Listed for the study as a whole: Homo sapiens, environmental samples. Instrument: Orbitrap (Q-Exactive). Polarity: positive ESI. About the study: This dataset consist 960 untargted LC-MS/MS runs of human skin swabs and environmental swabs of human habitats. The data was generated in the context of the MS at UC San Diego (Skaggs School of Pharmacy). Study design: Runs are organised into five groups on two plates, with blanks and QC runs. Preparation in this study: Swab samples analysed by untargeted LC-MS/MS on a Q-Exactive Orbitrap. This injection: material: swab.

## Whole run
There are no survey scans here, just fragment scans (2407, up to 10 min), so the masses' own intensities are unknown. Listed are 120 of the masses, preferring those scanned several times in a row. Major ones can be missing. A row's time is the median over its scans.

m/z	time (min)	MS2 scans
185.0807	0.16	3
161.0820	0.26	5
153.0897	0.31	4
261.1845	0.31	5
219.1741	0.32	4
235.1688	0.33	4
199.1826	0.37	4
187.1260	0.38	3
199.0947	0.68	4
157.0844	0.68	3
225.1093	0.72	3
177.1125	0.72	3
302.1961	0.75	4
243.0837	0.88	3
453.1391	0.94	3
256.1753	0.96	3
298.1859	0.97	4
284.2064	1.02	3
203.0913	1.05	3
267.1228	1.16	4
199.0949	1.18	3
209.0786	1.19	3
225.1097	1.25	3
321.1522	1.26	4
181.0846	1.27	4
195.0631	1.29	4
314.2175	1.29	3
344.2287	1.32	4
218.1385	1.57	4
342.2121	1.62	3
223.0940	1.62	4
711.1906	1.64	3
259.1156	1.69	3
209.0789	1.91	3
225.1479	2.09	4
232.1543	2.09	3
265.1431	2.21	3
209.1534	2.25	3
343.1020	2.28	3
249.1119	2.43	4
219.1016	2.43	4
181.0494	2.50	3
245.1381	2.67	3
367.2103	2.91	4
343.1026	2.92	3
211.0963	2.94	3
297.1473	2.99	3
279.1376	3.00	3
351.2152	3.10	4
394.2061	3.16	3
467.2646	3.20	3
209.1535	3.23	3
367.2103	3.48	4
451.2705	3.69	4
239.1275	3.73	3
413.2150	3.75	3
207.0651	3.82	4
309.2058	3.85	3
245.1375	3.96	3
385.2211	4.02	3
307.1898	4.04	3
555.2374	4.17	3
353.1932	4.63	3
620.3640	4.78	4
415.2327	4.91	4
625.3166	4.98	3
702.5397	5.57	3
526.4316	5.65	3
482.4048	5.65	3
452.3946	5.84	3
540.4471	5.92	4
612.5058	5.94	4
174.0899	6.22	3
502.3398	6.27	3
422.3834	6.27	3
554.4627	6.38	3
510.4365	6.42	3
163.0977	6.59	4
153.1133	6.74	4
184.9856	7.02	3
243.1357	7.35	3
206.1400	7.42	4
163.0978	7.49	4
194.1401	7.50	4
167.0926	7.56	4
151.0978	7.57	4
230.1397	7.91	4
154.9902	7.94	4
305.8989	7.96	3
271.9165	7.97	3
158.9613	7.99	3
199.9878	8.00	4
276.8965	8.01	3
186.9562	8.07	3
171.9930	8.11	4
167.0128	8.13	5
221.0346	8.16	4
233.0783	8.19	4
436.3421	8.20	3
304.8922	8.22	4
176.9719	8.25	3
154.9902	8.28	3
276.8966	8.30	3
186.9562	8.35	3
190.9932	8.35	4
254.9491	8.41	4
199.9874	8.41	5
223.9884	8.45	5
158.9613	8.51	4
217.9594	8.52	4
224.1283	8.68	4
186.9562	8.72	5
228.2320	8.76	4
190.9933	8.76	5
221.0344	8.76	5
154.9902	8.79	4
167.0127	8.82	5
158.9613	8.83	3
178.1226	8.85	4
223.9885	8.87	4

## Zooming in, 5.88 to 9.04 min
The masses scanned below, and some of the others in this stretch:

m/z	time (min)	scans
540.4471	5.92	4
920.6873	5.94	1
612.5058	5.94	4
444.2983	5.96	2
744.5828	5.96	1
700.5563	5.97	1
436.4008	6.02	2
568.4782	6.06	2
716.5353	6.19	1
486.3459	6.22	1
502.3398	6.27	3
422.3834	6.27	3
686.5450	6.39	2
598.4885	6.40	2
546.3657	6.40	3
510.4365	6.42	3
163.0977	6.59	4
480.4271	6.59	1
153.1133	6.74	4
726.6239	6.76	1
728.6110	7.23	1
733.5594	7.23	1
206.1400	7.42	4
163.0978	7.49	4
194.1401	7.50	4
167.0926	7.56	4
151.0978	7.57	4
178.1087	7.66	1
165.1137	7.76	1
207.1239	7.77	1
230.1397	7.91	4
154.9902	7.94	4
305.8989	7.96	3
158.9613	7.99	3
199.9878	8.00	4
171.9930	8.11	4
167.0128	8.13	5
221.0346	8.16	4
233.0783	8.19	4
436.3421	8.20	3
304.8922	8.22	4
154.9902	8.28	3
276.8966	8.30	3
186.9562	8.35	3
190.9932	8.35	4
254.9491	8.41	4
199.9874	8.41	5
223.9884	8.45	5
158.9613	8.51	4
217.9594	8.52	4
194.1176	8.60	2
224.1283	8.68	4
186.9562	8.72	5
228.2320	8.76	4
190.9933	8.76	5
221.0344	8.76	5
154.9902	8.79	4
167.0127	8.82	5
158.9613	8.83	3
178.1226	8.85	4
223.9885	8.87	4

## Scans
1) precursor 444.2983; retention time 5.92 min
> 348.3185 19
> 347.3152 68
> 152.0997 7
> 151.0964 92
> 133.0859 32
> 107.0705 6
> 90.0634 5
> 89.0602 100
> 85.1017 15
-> [M+NH4]+ of C20H42O7S; probably 2-[2-(2-tetradecoxyethoxy)ethoxy]ethyl hydrogen sulfate, CCCCCCCCCCCCCCOCCOCCOCCOS(=O)(=O)O or a near isomer. Estimated probability 0.72.
Peak assignments: 347.3152 = C20H43O4+ (loss of H3NO3S); 151.0964 = C6H15O4+; 133.0859 = C6H13O3+; 107.0705 = C4H11O3+; 89.0602 = C4H9O2+; 85.1017 = C6H13+

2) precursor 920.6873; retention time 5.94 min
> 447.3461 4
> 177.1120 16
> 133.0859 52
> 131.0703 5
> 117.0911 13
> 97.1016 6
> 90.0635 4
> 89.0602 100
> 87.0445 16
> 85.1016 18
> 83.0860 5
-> Tentatively CCCCCCCCCCCCCCCCOCCOCCOCCOCCOCCOCCOCCOCCOCCOCCOCCOCCOCCOCCOCCO or a related isomer (C46H94O16, [M+NH4]+). Estimated probability 0.51. Likely class: Organooxygen compounds.
Candidates for C46H94O16 [M+NH4]+, with the chance of each: CCCCCCCCCCCCCCCCOCCOCCOCCOCCOCCOCCOCCOCCOCCOCCOCCOCCOCCOCCOCCO: 37%; something else: 63%
Peak assignments: 447.3461 = C28H47O4+; 177.1120 = C8H17O4+; 133.0859 = C6H13O3+; 131.0703 = C6H11O3+; 117.0911 = C6H13O2+; 97.1016 = C7H13+; 89.0602 = C4H9O2+; 87.0445 = C4H7O2+; 85.1016 = C6H13+; 83.0860 = C6H11+

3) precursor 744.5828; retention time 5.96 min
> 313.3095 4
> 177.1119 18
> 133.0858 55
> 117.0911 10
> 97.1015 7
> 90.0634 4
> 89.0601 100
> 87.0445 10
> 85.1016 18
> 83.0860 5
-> Ion C38H82NO12+, likely [M+NH4]+ of C38H78O12; structure open. Estimated probability 0.96. Likely class: Organooxygen compounds.
Candidates for C38H78O12 [M+NH4]+, with the chance of each: CCCCCCCCCCCCCCCCOCCOCCOCCOCCOCCOCCOCCOCCOCCOCCOCCO: 44%; something else: 56%
Peak assignments: 313.3095 = C20H41O2+; 177.1119 = C8H17O4+; 133.0858 = C6H13O3+; 117.0911 = C6H13O2+; 97.1015 = C7H13+; 89.0601 = C4H9O2+; 87.0445 = C4H7O2+; 85.1016 = C6H13+; 83.0860 = C6H11+

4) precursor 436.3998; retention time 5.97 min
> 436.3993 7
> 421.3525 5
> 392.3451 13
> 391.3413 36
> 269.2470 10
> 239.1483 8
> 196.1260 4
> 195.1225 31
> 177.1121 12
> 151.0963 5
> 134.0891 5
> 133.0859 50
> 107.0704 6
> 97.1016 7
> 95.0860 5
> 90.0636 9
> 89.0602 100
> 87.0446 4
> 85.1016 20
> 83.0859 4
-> Tentatively 2-[2-[2-(2-hexadecoxyethoxy)ethoxy]ethoxy]ethanol, CCCCCCCCCCCCCCCCOCCOCCOCCOCCO or a related isomer (C24H50O5, [M+NH4]+). Estimated probability 0.51.
Peak assignments: 436.3993 = precursor; 391.3413 = C22H47O5+ (loss of C2H7N); 195.1225 = C8H19O5+; 151.0963 = C6H15O4+; 107.0704 = C4H11O3+; 97.1016 = C7H13+; 95.0860 = C7H11+; 87.0446 = C4H7O2+; 85.1016 = C6H13+; 83.0859 = C6H11+

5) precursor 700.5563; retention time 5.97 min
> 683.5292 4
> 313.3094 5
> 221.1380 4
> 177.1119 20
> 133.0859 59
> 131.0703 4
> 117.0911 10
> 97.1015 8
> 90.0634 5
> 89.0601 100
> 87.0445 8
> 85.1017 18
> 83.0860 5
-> Tentatively CCCCCCCCCCCCCCCCOCCOCCOCCOCCOCCOCCOCCOCCOCCOCCO or a related isomer (C36H74O11, [M+NH4]+). Estimated probability 0.51.
Peak assignments: 683.5292 = C36H75O11+ (loss of NH3); 313.3094 = C20H41O2+; 221.1380 = C10H21O5+; 177.1119 = C8H17O4+; 133.0859 = C6H13O3+; 131.0703 = C6H11O3+; 117.0911 = C6H13O2+; 97.1015 = C7H13+; 89.0601 = C4H9O2+; 87.0445 = C4H7O2+; 85.1017 = C6H13+; 83.0860 = C6H11+

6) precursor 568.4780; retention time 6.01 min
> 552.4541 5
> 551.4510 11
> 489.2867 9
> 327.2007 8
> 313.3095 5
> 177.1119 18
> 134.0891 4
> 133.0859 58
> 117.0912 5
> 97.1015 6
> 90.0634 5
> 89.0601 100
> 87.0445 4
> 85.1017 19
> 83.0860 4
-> Composition C30H66NO8+; not identified further. Estimated probability 1.00. Likely class: Organooxygen compounds.
Peak assignments: 551.4510 = C30H63O8+ (loss of NH3); 327.2007 = C14H31O8+; 117.0912 = C6H13O2+; 97.1015 = C7H13+; 87.0445 = C4H7O2+; 85.1017 = C6H13+; 83.0860 = C6H11+

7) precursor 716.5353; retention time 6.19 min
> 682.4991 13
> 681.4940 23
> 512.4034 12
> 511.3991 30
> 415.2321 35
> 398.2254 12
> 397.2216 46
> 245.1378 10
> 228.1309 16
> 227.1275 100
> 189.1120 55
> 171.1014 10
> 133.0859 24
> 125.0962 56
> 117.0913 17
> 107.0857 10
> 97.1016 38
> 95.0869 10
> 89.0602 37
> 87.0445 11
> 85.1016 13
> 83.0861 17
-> Low-mass fragments fit 133.0859 C6H13O3+, 117.0913 C6H13O2+, 107.0857 C8H11+, 97.1016 C7H13+, 89.0602 C4H9O2+, 87.0445 C4H7O2+, 85.1016 C6H13+, 83.0861 C6H11+. Commonly read as 133.0859 (polyethylene glycol unit), 89.0602 (polyethylene glycol unit), though other structures fit.

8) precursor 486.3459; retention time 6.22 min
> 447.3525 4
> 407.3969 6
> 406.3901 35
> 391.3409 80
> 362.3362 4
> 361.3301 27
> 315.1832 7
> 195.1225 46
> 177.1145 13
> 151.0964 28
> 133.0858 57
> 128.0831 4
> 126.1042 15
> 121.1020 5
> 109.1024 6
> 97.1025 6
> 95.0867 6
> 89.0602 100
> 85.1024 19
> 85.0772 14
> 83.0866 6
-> Tentative composition C23H52NO7S+. Estimated probability 0.58.
Candidates for C23H48O7S [M+NH4]+, with the chance of each: OCCOCCOCCOCCOCCOCCOCCCCCCCCCCCS: 24%; 2-[2-(2-heptadecoxyethoxy)ethoxy]ethyl hydrogen sulfate, CCCCCCCCCCCCCCCCCOCCOCCOCCOS(=O)(=O)O: 8%; something else: 68%
Peak assignments: 391.3409 = C22H47O5+ (loss of CH5NO2S); 361.3301 = C21H45O4+ (loss of C2H7NO3S); 195.1225 = C8H19O5+; 177.1145 = C11H15NO+•; 151.0964 = C6H15O4+; 133.0858 = C6H13O3+; 121.1020 = C9H13+; 89.0602 = C4H9O2+

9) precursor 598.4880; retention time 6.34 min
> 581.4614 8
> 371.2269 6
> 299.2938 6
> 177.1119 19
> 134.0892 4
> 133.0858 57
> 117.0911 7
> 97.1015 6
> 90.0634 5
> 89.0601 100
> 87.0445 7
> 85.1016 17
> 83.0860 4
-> Composition C31H68NO9+; not identified further. Estimated probability 1.00. Likely class: Organooxygen compounds.
Peak assignments: 581.4614 = C31H65O9+ (loss of NH3); 371.2269 = C16H35O9+; 299.2938 = C19H39O2+; 117.0911 = C6H13O2+; 97.1015 = C7H13+; 87.0445 = C4H7O2+; 85.1016 = C6H13+; 83.0860 = C6H11+

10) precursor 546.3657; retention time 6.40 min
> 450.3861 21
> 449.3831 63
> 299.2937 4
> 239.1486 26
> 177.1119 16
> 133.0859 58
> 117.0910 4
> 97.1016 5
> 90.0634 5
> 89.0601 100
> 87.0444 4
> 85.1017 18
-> Ion C25H56NO9S+, likely [M+NH4]+ of C25H52O9S; structure open. Estimated probability 0.93. Likely class: Organic sulfuric acids and derivatives.
Candidates for C25H52O9S [M+NH4]+, with the chance of each: CCCCCCCCCCCCCCCOCCOCCOCCOCCOCCOS(=O)(=O)O: 47%; something else: 53%
Peak assignments: 449.3831 = C25H53O6+ (loss of H3NO3S); 299.2937 = C19H39O2+; 239.1486 = C10H23O6+; 177.1119 = C8H17O4+; 133.0859 = C6H13O3+; 117.0910 = C6H13O2+; 97.1016 = C7H13+; 89.0601 = C4H9O2+; 87.0444 = C4H7O2+; 85.1017 = C6H13+

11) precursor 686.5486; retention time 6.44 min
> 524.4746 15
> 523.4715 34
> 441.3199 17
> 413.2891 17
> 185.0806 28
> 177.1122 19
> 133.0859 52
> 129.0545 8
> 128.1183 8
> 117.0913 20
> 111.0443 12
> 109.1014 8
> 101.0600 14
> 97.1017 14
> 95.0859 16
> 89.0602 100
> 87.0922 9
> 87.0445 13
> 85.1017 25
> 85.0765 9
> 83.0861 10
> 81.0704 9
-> Low-mass fragments fit 133.0859 C6H13O3+, 129.0545 C6H9O3+, 128.1183 C6H14N3+, 117.0913 C6H13O2+, 111.0443 C6H7O2+, 109.1014 C8H13+, 101.0600 C5H9O2+, 97.1017 C7H13+, 95.0859 C7H11+, 89.0602 C4H9O2+, 87.0922 C4H11N2+, 87.0445 C4H7O2+, 85.1017 C6H13+, 85.0765 C4H9N2+, 83.0861 C6H11+, 81.0704 C6H9+. Commonly read as 133.0859 (polyethylene glycol unit), 89.0602 (polyethylene glycol unit), though other structures fit.

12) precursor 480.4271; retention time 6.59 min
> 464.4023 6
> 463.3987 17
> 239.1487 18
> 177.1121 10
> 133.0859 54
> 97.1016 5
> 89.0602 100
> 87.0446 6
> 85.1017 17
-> Ion C26H58NO6+, likely [M+NH4]+ of C26H54O6; structure open. Estimated probability 0.97. Likely class: Organooxygen compounds.
Candidates for C26H54O6 [M+NH4]+, with the chance of each: 2-[2-[2-[2-(2-hexadecoxyethoxy)ethoxy]ethoxy]ethoxy]ethanol, CCCCCCCCCCCCCCCCOCCOCCOCCOCCOCCO: 48%; something else: 52%
Peak assignments: 463.3987 = C26H55O6+ (loss of NH3); 239.1487 = C10H23O6+; 97.1016 = C7H13+; 87.0446 = C4H7O2+; 85.1017 = C6H13+

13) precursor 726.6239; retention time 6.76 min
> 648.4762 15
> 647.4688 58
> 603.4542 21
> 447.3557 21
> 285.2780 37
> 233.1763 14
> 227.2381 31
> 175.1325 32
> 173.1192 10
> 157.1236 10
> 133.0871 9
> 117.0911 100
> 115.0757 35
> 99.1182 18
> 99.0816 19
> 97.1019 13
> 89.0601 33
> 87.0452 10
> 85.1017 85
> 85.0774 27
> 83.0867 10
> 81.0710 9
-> Tentative composition C43H84NO7+. This ion alone may not settle the call. Estimated probability 0.57.
Peak assignments: 285.2780 = C18H37O2+; 175.1325 = C9H19O3+; 173.1192 = C12H15N+•; 117.0911 = C6H13O2+; 115.0757 = C6H11O2+; 97.1019 = C7H13+; 85.1017 = C6H13+

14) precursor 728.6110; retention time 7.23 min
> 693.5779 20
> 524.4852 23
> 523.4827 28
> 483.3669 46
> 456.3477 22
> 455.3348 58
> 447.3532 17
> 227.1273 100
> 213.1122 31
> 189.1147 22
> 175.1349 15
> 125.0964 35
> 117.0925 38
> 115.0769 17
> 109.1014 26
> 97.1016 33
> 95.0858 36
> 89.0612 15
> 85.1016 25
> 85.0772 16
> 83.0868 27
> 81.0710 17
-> Low-mass fragments fit 109.1014 C8H13+, 97.1016 C7H13+, 95.0858 C7H11+, 85.1016 C6H13+.

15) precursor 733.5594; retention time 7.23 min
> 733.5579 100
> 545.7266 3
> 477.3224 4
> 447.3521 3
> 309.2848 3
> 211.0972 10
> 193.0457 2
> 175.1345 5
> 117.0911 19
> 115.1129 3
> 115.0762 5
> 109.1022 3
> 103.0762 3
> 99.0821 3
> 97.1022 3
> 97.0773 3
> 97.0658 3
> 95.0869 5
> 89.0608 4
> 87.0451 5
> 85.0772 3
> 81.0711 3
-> Tentative composition C44H77O8+.

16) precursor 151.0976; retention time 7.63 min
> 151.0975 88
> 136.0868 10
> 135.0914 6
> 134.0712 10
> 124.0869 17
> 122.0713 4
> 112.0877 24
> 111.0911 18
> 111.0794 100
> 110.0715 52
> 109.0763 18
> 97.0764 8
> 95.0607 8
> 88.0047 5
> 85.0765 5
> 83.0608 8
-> Composition C7H11N4+; not identified further. Estimated probability 0.99.
Peak assignments: 151.0975 = precursor; 134.0712 = C7H8N3+ (loss of NH3); 124.0869 = C6H10N3+ (loss of HCN); 122.0713 = C6H8N3+ (loss of CH3N); 112.0877 = C5H10N3+ (loss of C2HN); 111.0911 = C6H11N2+ (loss of CN2); 110.0715 = C5H8N3+ (loss of C2H3N); 109.0763 = C6H9N2+ (loss of CH2N2); 97.0764 = C5H9N2+ (loss of C2H2N2); 95.0607 = C5H7N2+ (loss of C2H4N2); 85.0765 = C4H9N2+ (loss of C3H2N2); 83.0608 = C4H7N2+ (loss of C3H4N2)

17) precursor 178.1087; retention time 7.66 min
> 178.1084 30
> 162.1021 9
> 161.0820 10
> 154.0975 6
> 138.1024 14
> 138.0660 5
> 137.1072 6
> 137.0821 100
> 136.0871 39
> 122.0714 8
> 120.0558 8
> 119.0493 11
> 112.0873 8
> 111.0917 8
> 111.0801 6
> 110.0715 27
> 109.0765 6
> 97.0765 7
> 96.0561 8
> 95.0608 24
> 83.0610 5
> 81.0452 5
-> Composition C8H12N5+; not identified further. Estimated probability 1.00.
Peak assignments: 178.1084 = precursor; 161.0820 = C8H9N4+ (loss of NH3); 138.1024 = C7H12N3+ (loss of CN2); 137.0821 = C6H9N4+ (loss of C2H3N); 136.0871 = C7H10N3+ (loss of CH2N2); 122.0714 = C6H8N3+ (loss of C2H4N2); 120.0558 = C6H6N3+ (loss of C2H6N2); 112.0873 = C5H10N3+ (loss of C3H2N2); 111.0917 = C6H11N2+ (loss of C2HN3); 110.0715 = C5H8N3+ (loss of C3H4N2); 109.0765 = C6H9N2+ (loss of C2H3N3); 97.0765 = C5H9N2+ (loss of C3H3N3); 96.0561 = C4H6N3+ (loss of C4H6N2); 95.0608 = C5H7N2+ (loss of C3H5N3); 83.0610 = C4H7N2+ (loss of C4H5N3); 81.0452 = C4H5N2+ (loss of C4H7N3)

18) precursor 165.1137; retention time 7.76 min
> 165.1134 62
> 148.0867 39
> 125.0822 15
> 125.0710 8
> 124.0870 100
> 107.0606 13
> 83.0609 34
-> Composition C8H13N4+; not identified further. Estimated probability 1.00.
Peak assignments: 165.1134 = precursor; 148.0867 = C8H10N3+ (loss of NH3); 125.0822 = C5H9N4+ (loss of C3H4); 124.0870 = C6H10N3+ (loss of C2H3N); 107.0606 = C6H7N2+ (loss of C2H6N2); 83.0609 = C4H7N2+ (loss of C4H6N2)

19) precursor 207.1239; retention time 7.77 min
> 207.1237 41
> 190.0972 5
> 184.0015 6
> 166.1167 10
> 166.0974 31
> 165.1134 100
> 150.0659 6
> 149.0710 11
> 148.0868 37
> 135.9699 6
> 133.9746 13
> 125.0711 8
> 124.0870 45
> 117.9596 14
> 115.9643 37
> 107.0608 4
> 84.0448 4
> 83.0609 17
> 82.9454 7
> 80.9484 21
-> Composition C10H15N4O+; not identified further. Estimated probability 0.95.
Peak assignments: 207.1237 = precursor; 190.0972 = C10H12N3O+ (loss of NH3); 166.0974 = C8H12N3O+ (loss of C2H3N); 165.1134 = C8H13N4+ (loss of C2H2O); 150.0659 = C7H8N3O+ (loss of C3H7N); 149.0710 = C8H9N2O+ (loss of C2H6N2); 148.0868 = C8H10N3+ (loss of C2H5NO); 125.0711 = C6H9N2O+ (loss of C4H6N2); 124.0870 = C6H10N3+ (loss of C4H5NO); 107.0608 = C6H7N2+ (loss of C4H8N2O); 84.0448 = C4H6NO+ (loss of C6H9N3); 83.0609 = C4H7N2+ (loss of C6H8N2O)

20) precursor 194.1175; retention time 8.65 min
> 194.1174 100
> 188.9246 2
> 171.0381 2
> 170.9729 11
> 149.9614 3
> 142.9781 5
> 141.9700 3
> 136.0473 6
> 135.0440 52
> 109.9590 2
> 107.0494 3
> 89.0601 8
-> Composition C11H16NO2+; not identified further. Estimated probability 0.99.
Peak assignments: 194.1174 = precursor; 135.0440 = C8H7O2+ (loss of C3H9N); 107.0494 = C7H7O+ (loss of C4H9NO)

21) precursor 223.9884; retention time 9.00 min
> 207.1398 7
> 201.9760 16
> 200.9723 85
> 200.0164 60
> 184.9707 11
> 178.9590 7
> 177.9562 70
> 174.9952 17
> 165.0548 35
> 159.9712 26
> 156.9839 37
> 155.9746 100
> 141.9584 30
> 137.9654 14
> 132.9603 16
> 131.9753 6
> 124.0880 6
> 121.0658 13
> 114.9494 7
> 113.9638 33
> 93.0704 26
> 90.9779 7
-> Reads as inorganic or metal-containing ion. A better scan would help confirm this. Estimated probability 0.78.

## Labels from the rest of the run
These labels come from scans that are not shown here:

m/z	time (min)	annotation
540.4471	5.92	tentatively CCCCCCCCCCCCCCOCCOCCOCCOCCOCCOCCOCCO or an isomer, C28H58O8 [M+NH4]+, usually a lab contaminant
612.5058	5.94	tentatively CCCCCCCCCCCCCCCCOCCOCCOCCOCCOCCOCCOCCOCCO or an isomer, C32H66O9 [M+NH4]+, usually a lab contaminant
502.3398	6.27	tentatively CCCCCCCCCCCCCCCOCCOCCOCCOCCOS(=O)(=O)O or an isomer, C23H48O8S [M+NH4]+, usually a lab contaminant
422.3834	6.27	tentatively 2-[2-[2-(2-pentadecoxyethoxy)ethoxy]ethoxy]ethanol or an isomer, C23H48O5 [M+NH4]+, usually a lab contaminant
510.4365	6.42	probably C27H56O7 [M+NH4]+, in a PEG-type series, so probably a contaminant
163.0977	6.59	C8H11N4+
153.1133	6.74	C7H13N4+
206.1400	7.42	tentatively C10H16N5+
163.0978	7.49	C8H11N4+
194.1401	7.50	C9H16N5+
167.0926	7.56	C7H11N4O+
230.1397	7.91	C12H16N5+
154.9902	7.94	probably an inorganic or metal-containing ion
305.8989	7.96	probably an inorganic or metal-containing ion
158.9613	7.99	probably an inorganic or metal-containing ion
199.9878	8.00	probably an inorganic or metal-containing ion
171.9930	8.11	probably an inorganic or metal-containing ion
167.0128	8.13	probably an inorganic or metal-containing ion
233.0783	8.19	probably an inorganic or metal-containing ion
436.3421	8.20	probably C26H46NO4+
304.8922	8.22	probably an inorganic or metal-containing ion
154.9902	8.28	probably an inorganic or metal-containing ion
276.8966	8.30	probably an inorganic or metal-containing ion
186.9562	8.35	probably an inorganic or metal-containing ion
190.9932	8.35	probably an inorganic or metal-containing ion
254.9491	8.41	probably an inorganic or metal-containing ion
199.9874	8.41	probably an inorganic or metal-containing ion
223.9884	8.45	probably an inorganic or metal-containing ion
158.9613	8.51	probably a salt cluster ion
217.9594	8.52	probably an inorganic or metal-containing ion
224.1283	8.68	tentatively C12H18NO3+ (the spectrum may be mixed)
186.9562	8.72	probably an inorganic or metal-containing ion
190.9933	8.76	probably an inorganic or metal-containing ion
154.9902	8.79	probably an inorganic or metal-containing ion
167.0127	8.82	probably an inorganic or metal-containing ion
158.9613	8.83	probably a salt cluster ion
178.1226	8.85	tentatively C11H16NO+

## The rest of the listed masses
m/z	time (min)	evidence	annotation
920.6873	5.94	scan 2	tentatively CCCCCCCCCCCCCCCCOCCOCCOCCOCCOCCOCCOCCOCCOCCOCCOCCOCCOCCOCCOCCO or an isomer, C46H94O16 [M+NH4]+, usually a lab contaminant
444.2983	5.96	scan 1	likely 2-[2-(2-tetradecoxyethoxy)ethoxy]ethyl hydrogen sulfate or an isomer, C20H42O7S [M+NH4]+, usually a lab contaminant
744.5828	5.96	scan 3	probably C38H78O12 [M+NH4]+, in a PEG-type series, so probably a contaminant
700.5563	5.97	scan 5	tentatively CCCCCCCCCCCCCCCCOCCOCCOCCOCCOCCOCCOCCOCCOCCOCCO or an isomer, C36H74O11 [M+NH4]+, usually a lab contaminant
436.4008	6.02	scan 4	tentatively 2-[2-[2-(2-hexadecoxyethoxy)ethoxy]ethoxy]ethanol or an isomer, C24H50O5 [M+NH4]+, usually a lab contaminant
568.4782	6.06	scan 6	C30H66NO8+, in a PEG-type series, so probably a contaminant
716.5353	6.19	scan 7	unassigned
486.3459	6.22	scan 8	tentatively C23H52NO7S+
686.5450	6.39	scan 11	unassigned
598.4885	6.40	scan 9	C31H68NO9+, in a PEG-type series, so probably a contaminant
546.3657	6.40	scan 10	probably C25H52O9S [M+NH4]+, in a PEG-type series, so probably a contaminant
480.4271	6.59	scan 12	probably C26H54O6 [M+NH4]+, in a PEG-type series, so probably a contaminant
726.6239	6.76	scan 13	tentatively C43H84NO7+
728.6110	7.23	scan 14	unassigned
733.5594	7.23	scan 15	tentatively C44H77O8+
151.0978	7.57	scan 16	C7H11N4+
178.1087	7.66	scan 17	C8H12N5+
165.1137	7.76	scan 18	C8H13N4+
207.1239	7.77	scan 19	C10H15N4O+
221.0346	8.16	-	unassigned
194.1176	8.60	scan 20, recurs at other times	C11H16NO2+ (perhaps background, or a peak's tail)
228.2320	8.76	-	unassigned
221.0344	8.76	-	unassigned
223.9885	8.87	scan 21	probably an inorganic or metal-containing ion